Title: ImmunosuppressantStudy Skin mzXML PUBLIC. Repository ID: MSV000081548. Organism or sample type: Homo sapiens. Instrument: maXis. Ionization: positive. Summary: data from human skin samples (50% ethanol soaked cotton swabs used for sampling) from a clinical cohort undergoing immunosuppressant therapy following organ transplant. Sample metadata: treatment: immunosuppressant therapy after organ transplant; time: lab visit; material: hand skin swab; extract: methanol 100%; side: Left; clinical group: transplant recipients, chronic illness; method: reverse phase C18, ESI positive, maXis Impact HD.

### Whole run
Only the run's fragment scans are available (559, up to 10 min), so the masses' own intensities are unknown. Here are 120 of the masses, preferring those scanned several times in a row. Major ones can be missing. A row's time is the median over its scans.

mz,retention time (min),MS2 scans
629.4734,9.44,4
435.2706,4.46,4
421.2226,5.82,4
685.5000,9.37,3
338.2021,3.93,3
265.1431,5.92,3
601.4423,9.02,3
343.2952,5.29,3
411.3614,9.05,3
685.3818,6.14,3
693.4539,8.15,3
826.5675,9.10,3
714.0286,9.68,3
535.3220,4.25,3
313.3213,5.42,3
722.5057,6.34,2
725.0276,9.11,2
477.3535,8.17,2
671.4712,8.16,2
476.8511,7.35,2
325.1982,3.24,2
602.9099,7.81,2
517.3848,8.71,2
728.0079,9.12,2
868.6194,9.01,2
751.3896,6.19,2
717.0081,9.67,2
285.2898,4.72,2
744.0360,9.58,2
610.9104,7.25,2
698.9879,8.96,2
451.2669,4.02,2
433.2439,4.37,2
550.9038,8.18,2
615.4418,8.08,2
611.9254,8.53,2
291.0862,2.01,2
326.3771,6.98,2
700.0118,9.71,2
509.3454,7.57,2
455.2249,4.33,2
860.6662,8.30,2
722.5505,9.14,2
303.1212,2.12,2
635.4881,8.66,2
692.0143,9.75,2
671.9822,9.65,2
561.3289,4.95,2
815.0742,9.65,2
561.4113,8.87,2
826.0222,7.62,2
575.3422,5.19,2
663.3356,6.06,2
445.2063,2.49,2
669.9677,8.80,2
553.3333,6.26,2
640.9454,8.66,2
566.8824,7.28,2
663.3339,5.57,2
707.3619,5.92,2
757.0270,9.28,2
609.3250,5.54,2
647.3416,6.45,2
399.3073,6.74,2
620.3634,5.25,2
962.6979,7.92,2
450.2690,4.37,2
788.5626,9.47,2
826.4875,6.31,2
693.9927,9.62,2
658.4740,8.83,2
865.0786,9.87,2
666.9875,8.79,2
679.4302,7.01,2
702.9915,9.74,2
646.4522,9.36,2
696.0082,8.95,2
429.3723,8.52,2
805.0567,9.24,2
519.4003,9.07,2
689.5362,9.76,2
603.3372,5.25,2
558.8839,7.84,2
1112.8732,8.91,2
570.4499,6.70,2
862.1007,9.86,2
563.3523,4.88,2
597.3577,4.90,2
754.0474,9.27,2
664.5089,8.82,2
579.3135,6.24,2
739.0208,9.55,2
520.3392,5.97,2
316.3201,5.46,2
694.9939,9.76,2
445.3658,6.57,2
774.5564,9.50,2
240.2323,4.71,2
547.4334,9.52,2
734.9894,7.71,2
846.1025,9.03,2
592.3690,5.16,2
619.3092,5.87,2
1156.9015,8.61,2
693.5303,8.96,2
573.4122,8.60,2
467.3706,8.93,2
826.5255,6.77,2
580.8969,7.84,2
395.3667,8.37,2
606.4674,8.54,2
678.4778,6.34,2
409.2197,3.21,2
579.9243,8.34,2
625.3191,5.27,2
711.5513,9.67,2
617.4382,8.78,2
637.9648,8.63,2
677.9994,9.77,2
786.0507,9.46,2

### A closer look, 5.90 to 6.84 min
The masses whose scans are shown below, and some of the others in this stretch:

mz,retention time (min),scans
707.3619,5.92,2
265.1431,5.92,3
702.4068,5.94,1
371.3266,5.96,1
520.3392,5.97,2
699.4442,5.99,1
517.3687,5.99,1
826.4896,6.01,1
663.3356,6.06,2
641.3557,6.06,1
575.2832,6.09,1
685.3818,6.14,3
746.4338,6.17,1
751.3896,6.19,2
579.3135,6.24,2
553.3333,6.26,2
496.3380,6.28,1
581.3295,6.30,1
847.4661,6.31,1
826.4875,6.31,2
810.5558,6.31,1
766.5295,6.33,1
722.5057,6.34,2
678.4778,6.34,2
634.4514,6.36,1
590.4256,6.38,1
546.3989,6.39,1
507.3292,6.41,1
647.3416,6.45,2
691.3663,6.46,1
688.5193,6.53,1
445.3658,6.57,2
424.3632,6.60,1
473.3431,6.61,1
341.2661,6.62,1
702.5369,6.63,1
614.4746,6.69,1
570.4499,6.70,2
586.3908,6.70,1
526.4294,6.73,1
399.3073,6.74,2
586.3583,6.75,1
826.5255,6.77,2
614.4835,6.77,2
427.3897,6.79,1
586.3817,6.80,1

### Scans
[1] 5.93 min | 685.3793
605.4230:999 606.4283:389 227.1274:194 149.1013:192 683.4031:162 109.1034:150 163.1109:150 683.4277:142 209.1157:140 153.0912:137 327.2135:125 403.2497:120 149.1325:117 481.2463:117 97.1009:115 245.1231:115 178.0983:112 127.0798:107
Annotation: Likely formula C30H62O13S ([M+Na]+, ion C30H62NaO13S+). This scan alone may not settle the call.
Chance of each structure for C30H62O13S [M+Na]+:
  CCCCCCCCCCCCOCCOCCOCCOCCOCCOCCOCCOCCOCCOS(=O)(=O)O 0.34
  something else 0.66
Peak formulas, by exact mass:
  605.4230 = C30H62NaO10+ (SO3 lost)
  481.2463 = C20H42NaO9S+
  403.2497 = C19H40NaO5S+
  227.1274 = C12H19O4+
  178.0983 = C11H14O2+•
  163.1109 = C11H15O+
  153.0912 = C9H13O2+
  149.1325 = C11H17+
  97.1009 = C7H13+

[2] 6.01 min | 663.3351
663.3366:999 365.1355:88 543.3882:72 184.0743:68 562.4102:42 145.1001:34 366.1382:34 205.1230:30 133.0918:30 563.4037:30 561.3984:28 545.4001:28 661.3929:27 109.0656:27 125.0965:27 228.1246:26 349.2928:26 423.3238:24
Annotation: Low-mass fragments fit 125.0965 C8H13O+, 109.0656 C7H9O+. Formula: undetermined. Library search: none.

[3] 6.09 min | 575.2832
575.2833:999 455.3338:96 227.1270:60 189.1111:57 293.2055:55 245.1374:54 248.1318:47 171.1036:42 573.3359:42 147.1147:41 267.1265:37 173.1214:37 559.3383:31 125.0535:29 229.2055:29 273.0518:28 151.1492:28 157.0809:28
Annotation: Tentative composition C29H44NaO10+. This scan alone may not settle the call.

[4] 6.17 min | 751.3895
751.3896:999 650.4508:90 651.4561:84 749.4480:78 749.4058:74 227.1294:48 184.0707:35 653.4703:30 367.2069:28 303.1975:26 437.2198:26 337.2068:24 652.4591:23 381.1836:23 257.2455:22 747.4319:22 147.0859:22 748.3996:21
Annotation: Formula: undetermined. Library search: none.

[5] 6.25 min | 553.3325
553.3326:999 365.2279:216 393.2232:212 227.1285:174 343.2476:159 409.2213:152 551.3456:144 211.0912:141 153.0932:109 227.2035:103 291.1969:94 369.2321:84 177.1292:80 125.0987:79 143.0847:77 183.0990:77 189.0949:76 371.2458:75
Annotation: Tentative composition C28H50NaO9+. This ion alone may not settle the call.

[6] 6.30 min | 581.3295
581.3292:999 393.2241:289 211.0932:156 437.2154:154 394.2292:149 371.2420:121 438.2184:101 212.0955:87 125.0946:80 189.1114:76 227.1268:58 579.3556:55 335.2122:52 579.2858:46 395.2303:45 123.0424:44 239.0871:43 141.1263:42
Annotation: Tentative composition C29H50NaO10+. This scan alone may not settle the call.

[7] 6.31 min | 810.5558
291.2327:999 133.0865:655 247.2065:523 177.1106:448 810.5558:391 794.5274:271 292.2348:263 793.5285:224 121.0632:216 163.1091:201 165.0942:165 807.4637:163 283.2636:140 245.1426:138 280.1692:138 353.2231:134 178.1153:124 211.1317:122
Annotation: Tentative composition C41H80NO14+.
Peak formulas, by exact mass:
  810.5558 = C41H80NO14+ precursor
  794.5274 = C40H76NO14+ (CH4 lost)
  793.5285 = C41H77O14+ (NH3 lost)
  291.2327 = C19H31O2+
  280.1692 = C19H22NO+
  247.2065 = C17H27O+
  245.1426 = C15H19NO2+•
  211.1317 = C12H19O3+
  133.0865 = C6H13O3+

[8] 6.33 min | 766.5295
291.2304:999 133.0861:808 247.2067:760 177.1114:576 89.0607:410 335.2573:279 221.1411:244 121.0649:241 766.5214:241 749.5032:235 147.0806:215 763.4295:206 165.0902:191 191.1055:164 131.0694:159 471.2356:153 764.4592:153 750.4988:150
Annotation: Tentative composition C39H76NO13+.
Peak formulas, by exact mass:
  750.4988 = C38H72NO13+ (CH4 lost)
  749.5032 = C39H73O13+ (NH3 lost)
  335.2573 = C21H35O3+
  291.2304 = C19H31O2+
  247.2067 = C17H27O+
  221.1411 = C13H19NO2+•
  191.1055 = C12H15O2+
  177.1114 = C8H17O4+
  165.0902 = C10H13O2+
  147.0806 = C10H11O+
  133.0861 = C6H13O3+
  131.0694 = C6H11O3+
  121.0649 = C8H9O+
  89.0607 = C4H9O2+

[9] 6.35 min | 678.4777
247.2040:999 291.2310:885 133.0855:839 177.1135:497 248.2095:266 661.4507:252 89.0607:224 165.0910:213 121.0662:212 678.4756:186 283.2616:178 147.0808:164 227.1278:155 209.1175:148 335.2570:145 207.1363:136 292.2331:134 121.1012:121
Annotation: Likely formula C35H64O11 ([M+NH4]+, ion C35H68NO11+).
Chance of each structure for C35H64O11 [M+NH4]+:
  CCCCCCCCCc1ccc(OCCOCCOCCOCCOCCOCCOCCOCCOCCOCCO)cc1 0.27
  CCCCCCC(C)(C)c1ccc(OCCOCCOCCOCCOCCOCCOCCOCCOCCOCCO)cc1 0.16
  CC(C)CC(C)CC(C)c1ccc(OCCOCCOCCOCCOCCOCCOCCOCCOCCOCCO)cc1 0.04
  something else 0.53
Peak formulas, by exact mass:
  678.4756 = C35H68NO11+ precursor
  661.4507 = C35H65O11+ (NH3 lost)
  335.2570 = C21H35O3+
  291.2310 = C19H31O2+
  227.1278 = C12H19O4+
  209.1175 = C12H17O3+
  165.0910 = C10H13O2+
  147.0808 = C10H11O+
  133.0855 = C6H13O3+
  121.1012 = C9H13+
  89.0607 = C4H9O2+

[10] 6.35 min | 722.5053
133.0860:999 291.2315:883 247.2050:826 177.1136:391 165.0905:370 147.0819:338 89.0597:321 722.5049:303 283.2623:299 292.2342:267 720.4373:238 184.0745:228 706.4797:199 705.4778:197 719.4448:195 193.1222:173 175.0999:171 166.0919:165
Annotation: Likely formula C37H68O12 ([M+NH4]+, ion C37H72NO12+).
Chance of each structure for C37H68O12 [M+NH4]+:
  CCCCCCCCCc1ccc(OCCOCCOCCOCCOCCOCCOCCOCCOCCOCCOCCO)cc1 0.49
  CCC(C)CCC(CC)c1ccc(OCCOCCOCCOCCOCCOCCOCCOCCOCCOCCOCCO)cc1 0.07
  CCCCCCC(C)(C)c1ccc(OCCOCCOCCOCCOCCOCCOCCOCCOCCOCCOCCO)cc1 0.04
  something else 0.40
Peak formulas, by exact mass:
  722.5049 = C37H72NO12+ precursor
  705.4778 = C37H69O12+ (NH3 lost)
  291.2315 = C19H31O2+
  247.2050 = C17H27O+
  193.1222 = C12H17O2+
  175.0999 = C11H13NO+•
  165.0905 = C10H13O2+
  133.0860 = C6H13O3+
  89.0597 = C4H9O2+

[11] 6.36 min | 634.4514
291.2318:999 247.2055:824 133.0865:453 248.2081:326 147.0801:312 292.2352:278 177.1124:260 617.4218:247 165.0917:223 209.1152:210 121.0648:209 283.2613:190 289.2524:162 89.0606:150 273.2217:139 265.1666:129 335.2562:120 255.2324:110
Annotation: Tentatively Nonoxynol-9, CCCCCCCCCc1ccc(OCCOCCOCCOCCOCCOCCOCCOCCOCCO)cc1 (C33H60O10, [M+NH4]+). Likely class: Phenol ethers.
Chance of each structure for C33H60O10 [M+NH4]+:
  Nonoxynol-9, CCCCCCCCCc1ccc(OCCOCCOCCOCCOCCOCCOCCOCCOCCO)cc1 0.52
  CCC(C)CCC(CC)c1ccc(OCCOCCOCCOCCOCCOCCOCCOCCOCCO)cc1 0.07
  CCC(C)CC(C)(CC)c1ccc(OCCOCCOCCOCCOCCOCCOCCOCCOCCO)cc1 0.06
  CCCCCCC(C)(C)c1ccc(OCCOCCOCCOCCOCCOCCOCCOCCOCCO)cc1 0.05
  something else 0.30
Peak formulas, by exact mass:
  335.2562 = C21H35O3+
  291.2318 = C19H31O2+
  289.2524 = C20H33O+
  273.2217 = C19H29O+
  265.1666 = C15H23NO3+•
  255.2324 = C16H31O2+
  247.2055 = C17H27O+
  177.1124 = C8H17O4+
  165.0917 = C10H13O2+
  147.0801 = C10H11O+
  133.0865 = C6H13O3+
  121.0648 = C8H9O+
  89.0606 = C4H9O2+

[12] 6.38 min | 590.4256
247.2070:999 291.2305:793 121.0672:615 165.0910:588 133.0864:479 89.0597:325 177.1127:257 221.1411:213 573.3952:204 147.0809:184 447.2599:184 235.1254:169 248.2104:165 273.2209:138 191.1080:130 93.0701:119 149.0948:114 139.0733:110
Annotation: Ion formula C31H60NO9+; adduct and structure open.
Peak formulas, by exact mass:
  447.2599 = C22H39O9+
  291.2305 = C19H31O2+
  273.2209 = C19H29O+
  247.2070 = C17H27O+
  191.1080 = C12H15O2+
  165.0910 = C10H13O2+
  147.0809 = C10H11O+
  93.0701 = C7H9+

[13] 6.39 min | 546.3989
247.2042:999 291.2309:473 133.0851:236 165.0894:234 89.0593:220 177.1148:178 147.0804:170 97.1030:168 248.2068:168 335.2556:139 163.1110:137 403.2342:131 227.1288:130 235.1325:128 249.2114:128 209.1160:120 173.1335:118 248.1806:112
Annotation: Tentatively CCCCCCCCCc1ccc(OCCOCCOCCOCCOCCOCCOCCO)cc1 (C29H52O8, [M+NH4]+).
Chance of each structure for C29H52O8 [M+NH4]+:
  CCCCCCCCCc1ccc(OCCOCCOCCOCCOCCOCCOCCO)cc1 0.67
  CCCCCCCCCc1ccccc1OCCOCCOCCOCCOCCOCCOCCO 0.04
  CCCCCCC(C)(C)c1ccc(OCCOCCOCCOCCOCCOCCOCCO)cc1 0.03
  something else 0.26
Peak formulas, by exact mass:
  403.2342 = C20H35O8+
  291.2309 = C19H31O2+
  247.2042 = C17H27O+
  235.1325 = C14H19O3+
  227.1288 = C12H19O4+
  209.1160 = C12H17O3+
  173.1335 = C13H17+
  163.1110 = C11H15O+
  147.0804 = C10H11O+

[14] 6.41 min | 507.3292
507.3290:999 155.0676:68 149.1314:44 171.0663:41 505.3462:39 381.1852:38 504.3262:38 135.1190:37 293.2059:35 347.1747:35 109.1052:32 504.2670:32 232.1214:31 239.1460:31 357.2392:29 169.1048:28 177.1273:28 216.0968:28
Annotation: Tentative composition C27H48NaO7+. This ion alone may not settle the call.

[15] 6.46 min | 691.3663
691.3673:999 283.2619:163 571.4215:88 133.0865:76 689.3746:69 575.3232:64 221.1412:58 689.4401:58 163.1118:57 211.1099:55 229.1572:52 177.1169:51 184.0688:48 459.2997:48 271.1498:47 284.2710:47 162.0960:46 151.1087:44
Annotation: Low-mass fragments fit 133.0865 C6H13O3+. Formula: undetermined. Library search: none.

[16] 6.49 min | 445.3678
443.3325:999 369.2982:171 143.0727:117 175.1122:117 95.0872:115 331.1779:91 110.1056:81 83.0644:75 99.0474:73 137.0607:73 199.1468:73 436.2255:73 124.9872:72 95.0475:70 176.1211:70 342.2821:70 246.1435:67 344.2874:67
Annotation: Tentative composition C29H49O3+. Some main peaks are unassigned, so the spectrum may be mixed.

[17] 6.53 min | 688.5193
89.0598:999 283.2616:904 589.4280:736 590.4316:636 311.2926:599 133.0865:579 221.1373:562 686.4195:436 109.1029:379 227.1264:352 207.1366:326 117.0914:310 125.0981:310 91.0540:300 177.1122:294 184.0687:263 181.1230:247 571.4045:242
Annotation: Tentative composition C34H74NO12+.

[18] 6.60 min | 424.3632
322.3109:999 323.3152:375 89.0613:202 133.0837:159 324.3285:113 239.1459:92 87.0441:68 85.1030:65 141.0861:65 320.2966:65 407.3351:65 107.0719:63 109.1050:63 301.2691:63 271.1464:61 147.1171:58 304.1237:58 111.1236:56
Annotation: Tentative composition C22H50NO6+. This scan alone may not settle the call.
Peak formulas, by exact mass:
  407.3351 = C22H47O6+ (NH3 lost)
  322.3109 = C21H40NO+
  320.2966 = C21H38NO+
  147.1171 = C11H15+
  87.0441 = C4H7O2+

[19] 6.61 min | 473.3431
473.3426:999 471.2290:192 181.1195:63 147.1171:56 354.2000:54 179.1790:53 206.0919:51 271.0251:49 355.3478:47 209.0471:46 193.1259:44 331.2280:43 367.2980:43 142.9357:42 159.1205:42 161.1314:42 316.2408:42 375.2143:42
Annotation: Tentative composition C24H50NaO7+. This ion alone may not settle the call.

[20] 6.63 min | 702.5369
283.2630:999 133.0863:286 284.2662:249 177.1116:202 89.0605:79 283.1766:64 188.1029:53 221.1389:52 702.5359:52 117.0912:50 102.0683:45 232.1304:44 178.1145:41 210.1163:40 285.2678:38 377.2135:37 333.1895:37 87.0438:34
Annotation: Tentatively CCCCCCCCCCCCCOCCOCCOCCOCCOCCOCCOCCOCCOCCOCCOCCO or a related isomer (C35H72O12, [M+NH4]+). Likely class: Organooxygen compounds.
Chance of each structure for C35H72O12 [M+NH4]+:
  CCCCCCCCCCCCCOCCOCCOCCOCCOCCOCCOCCOCCOCCOCCOCCO 0.39
  CC(C)CCCCCCCCCCOCCOCCOCCOCCOCCOCCOCCOCCOCCOCCOCCO 0.07
  something else 0.54
Peak formulas, by exact mass:
  702.5359 = C35H76NO12+ precursor
  283.1766 = C12H27O7+
  221.1389 = C10H21O5+
  177.1116 = C8H17O4+
  133.0863 = C6H13O3+
  117.0912 = C6H13O2+
  89.0605 = C4H9O2+

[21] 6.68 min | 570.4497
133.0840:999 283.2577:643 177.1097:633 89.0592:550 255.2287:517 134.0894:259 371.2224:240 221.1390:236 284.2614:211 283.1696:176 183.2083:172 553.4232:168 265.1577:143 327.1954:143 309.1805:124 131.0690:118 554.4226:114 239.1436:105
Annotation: Precursor loses NH3 to 553.4232. Low-mass fragments fit 89.0592 C4H9O2+. Formula: undetermined. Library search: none.

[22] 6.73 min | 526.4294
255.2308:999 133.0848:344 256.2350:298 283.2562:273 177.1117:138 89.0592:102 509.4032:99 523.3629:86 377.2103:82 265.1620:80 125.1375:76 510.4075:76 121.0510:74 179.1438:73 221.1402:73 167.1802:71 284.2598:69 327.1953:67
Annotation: Tentative composition C27H60NO8+. This scan alone may not settle the call.
Peak formulas, by exact mass:
  509.4032 = C27H57O8+ (NH3 lost)
  255.2308 = C16H31O2+
  179.1438 = C12H19O+
  167.1802 = C12H23+

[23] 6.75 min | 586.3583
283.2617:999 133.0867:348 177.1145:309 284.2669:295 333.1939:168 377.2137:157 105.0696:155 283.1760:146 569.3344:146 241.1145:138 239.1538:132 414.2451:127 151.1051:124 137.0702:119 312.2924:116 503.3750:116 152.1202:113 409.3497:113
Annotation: Tentative composition C30H52NO10+.
Peak formulas, by exact mass:
  569.3344 = C30H49O10+ (NH3 lost)
  333.1939 = C19H27NO4+•
  283.1760 = C12H27O7+
  177.1145 = C11H15NO+•
  133.0867 = C6H13O3+
  105.0696 = C8H9+

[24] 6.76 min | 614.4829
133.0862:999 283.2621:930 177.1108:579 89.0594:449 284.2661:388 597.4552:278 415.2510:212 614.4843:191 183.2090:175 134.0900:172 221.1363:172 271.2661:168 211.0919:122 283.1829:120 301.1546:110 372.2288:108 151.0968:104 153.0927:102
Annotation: Likely formula C31H64O10 ([M+NH4]+, ion C31H68NO10+). This scan alone may not settle the call.
Chance of each structure for C31H64O10 [M+NH4]+:
  CCCCCCCCCCCCCOCCOCCOCCOCCOCCOCCOCCOCCOCCO 0.35
  CCCCCCCOCCOCCOCCOCCOCCOCCOCCOCCOCCOCCCCCC 0.03
  something else 0.62
Peak formulas, by exact mass:
  614.4843 = C31H68NO10+ precursor
  597.4552 = C31H65O10+ (NH3 lost)
  151.0968 = C6H15O4+
  133.0862 = C6H13O3+
  89.0594 = C4H9O2+

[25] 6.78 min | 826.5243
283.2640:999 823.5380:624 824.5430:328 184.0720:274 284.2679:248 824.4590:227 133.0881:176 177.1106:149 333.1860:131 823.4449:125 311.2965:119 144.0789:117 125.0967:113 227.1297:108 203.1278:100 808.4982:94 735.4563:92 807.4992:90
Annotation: Low-mass fragments fit 125.0967 C8H13O+. Formula: undetermined. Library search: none.

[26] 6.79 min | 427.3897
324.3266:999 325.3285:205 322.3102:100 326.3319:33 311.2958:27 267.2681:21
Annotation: Tentatively carboxymethyl-dimethyl-[3-(octadecanoylamino)propyl]azanium, CCCCCCCCCCCCCCCCCC(=O)NCCC[N+](C)(C)CC(=O)[O-] or a related isomer (C25H50N2O3, [M+H]+).
Peak formulas, by exact mass:
  324.3266 = C21H42NO+
  322.3102 = C21H40NO+

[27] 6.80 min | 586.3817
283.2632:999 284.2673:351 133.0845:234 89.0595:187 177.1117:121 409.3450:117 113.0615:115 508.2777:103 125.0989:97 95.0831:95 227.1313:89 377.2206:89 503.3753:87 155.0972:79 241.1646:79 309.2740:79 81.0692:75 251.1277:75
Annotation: Tentative composition C27H56NO12+. The call may need more than this one scan.
Peak formulas, by exact mass:
  251.1277 = C14H19O4+
  177.1117 = C8H17O4+
  89.0595 = C4H9O2+
  81.0692 = C6H9+

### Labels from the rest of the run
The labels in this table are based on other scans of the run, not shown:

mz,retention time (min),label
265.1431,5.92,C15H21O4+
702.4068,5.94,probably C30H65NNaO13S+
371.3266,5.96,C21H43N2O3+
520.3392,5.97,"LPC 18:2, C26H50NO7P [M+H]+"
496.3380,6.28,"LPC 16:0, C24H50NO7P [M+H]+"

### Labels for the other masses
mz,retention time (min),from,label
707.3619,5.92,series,"probably an ethoxylated polymer, one of a series 44.026 Da apart in neutral mass"
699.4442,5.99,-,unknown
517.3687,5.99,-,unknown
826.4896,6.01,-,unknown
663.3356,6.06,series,"probably an ethoxylated polymer, one of a series 44.026 Da apart in neutral mass"
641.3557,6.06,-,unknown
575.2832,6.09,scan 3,"tentatively C29H44NaO10+, in a PEG-type series, so probably a contaminant"
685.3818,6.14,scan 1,probably C30H62O13S [M+Na]+
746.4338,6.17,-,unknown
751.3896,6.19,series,"probably an ethoxylated polymer, one of a series 44.026 Da apart in neutral mass"
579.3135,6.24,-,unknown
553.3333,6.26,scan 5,tentatively C28H50NaO9+
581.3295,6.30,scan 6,tentatively C29H50NaO10+
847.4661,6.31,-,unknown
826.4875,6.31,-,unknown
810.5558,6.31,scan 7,"tentatively C41H80NO14+, in a PEG-type series, so probably a contaminant"
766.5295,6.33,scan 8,"tentatively C39H76NO13+, in a PEG-type series, so probably a contaminant"
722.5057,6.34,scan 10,"probably C37H68O12 [M+NH4]+, in a PEG-type series, so probably a contaminant"
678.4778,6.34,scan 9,"probably C35H64O11 [M+NH4]+, in a PEG-type series, so probably a contaminant"
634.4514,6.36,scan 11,"tentatively Nonoxynol-9, C33H60O10 [M+NH4]+, usually a lab contaminant"
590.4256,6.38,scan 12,"C31H60NO9+, in a PEG-type series, so probably a contaminant"
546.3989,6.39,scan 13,"tentatively CCCCCCCCCc1ccc(OCCOCCOCCOCCOCCOCCOCCO)cc1, C29H52O8 [M+NH4]+, usually a lab contaminant"
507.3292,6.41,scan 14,tentatively C27H48NaO7+
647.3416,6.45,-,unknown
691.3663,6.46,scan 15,unknown
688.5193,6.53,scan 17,tentatively C34H74NO12+
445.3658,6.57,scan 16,tentatively C29H49O3+ (the spectrum may be mixed)
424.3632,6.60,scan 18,tentatively C22H50NO6+
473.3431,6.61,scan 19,tentatively C24H50NaO7+
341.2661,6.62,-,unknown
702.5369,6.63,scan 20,"tentatively CCCCCCCCCCCCCOCCOCCOCCOCCOCCOCCOCCOCCOCCOCCOCCO or an isomer, C35H72O12 [M+NH4]+, usually a lab contaminant"
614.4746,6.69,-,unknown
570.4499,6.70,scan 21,unknown
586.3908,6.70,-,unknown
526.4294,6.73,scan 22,tentatively C27H60NO8+
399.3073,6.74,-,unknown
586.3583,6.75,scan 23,tentatively C30H52NO10+
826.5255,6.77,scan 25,unknown
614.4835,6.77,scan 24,probably C31H64O10 [M+NH4]+
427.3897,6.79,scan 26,"tentatively carboxymethyl-dimethyl-[3-(octadecanoylamino)propyl]azanium or an isomer, C25H50N2O3 [M+H]+, usually a lab contaminant"
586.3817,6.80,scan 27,tentatively C27H56NO12+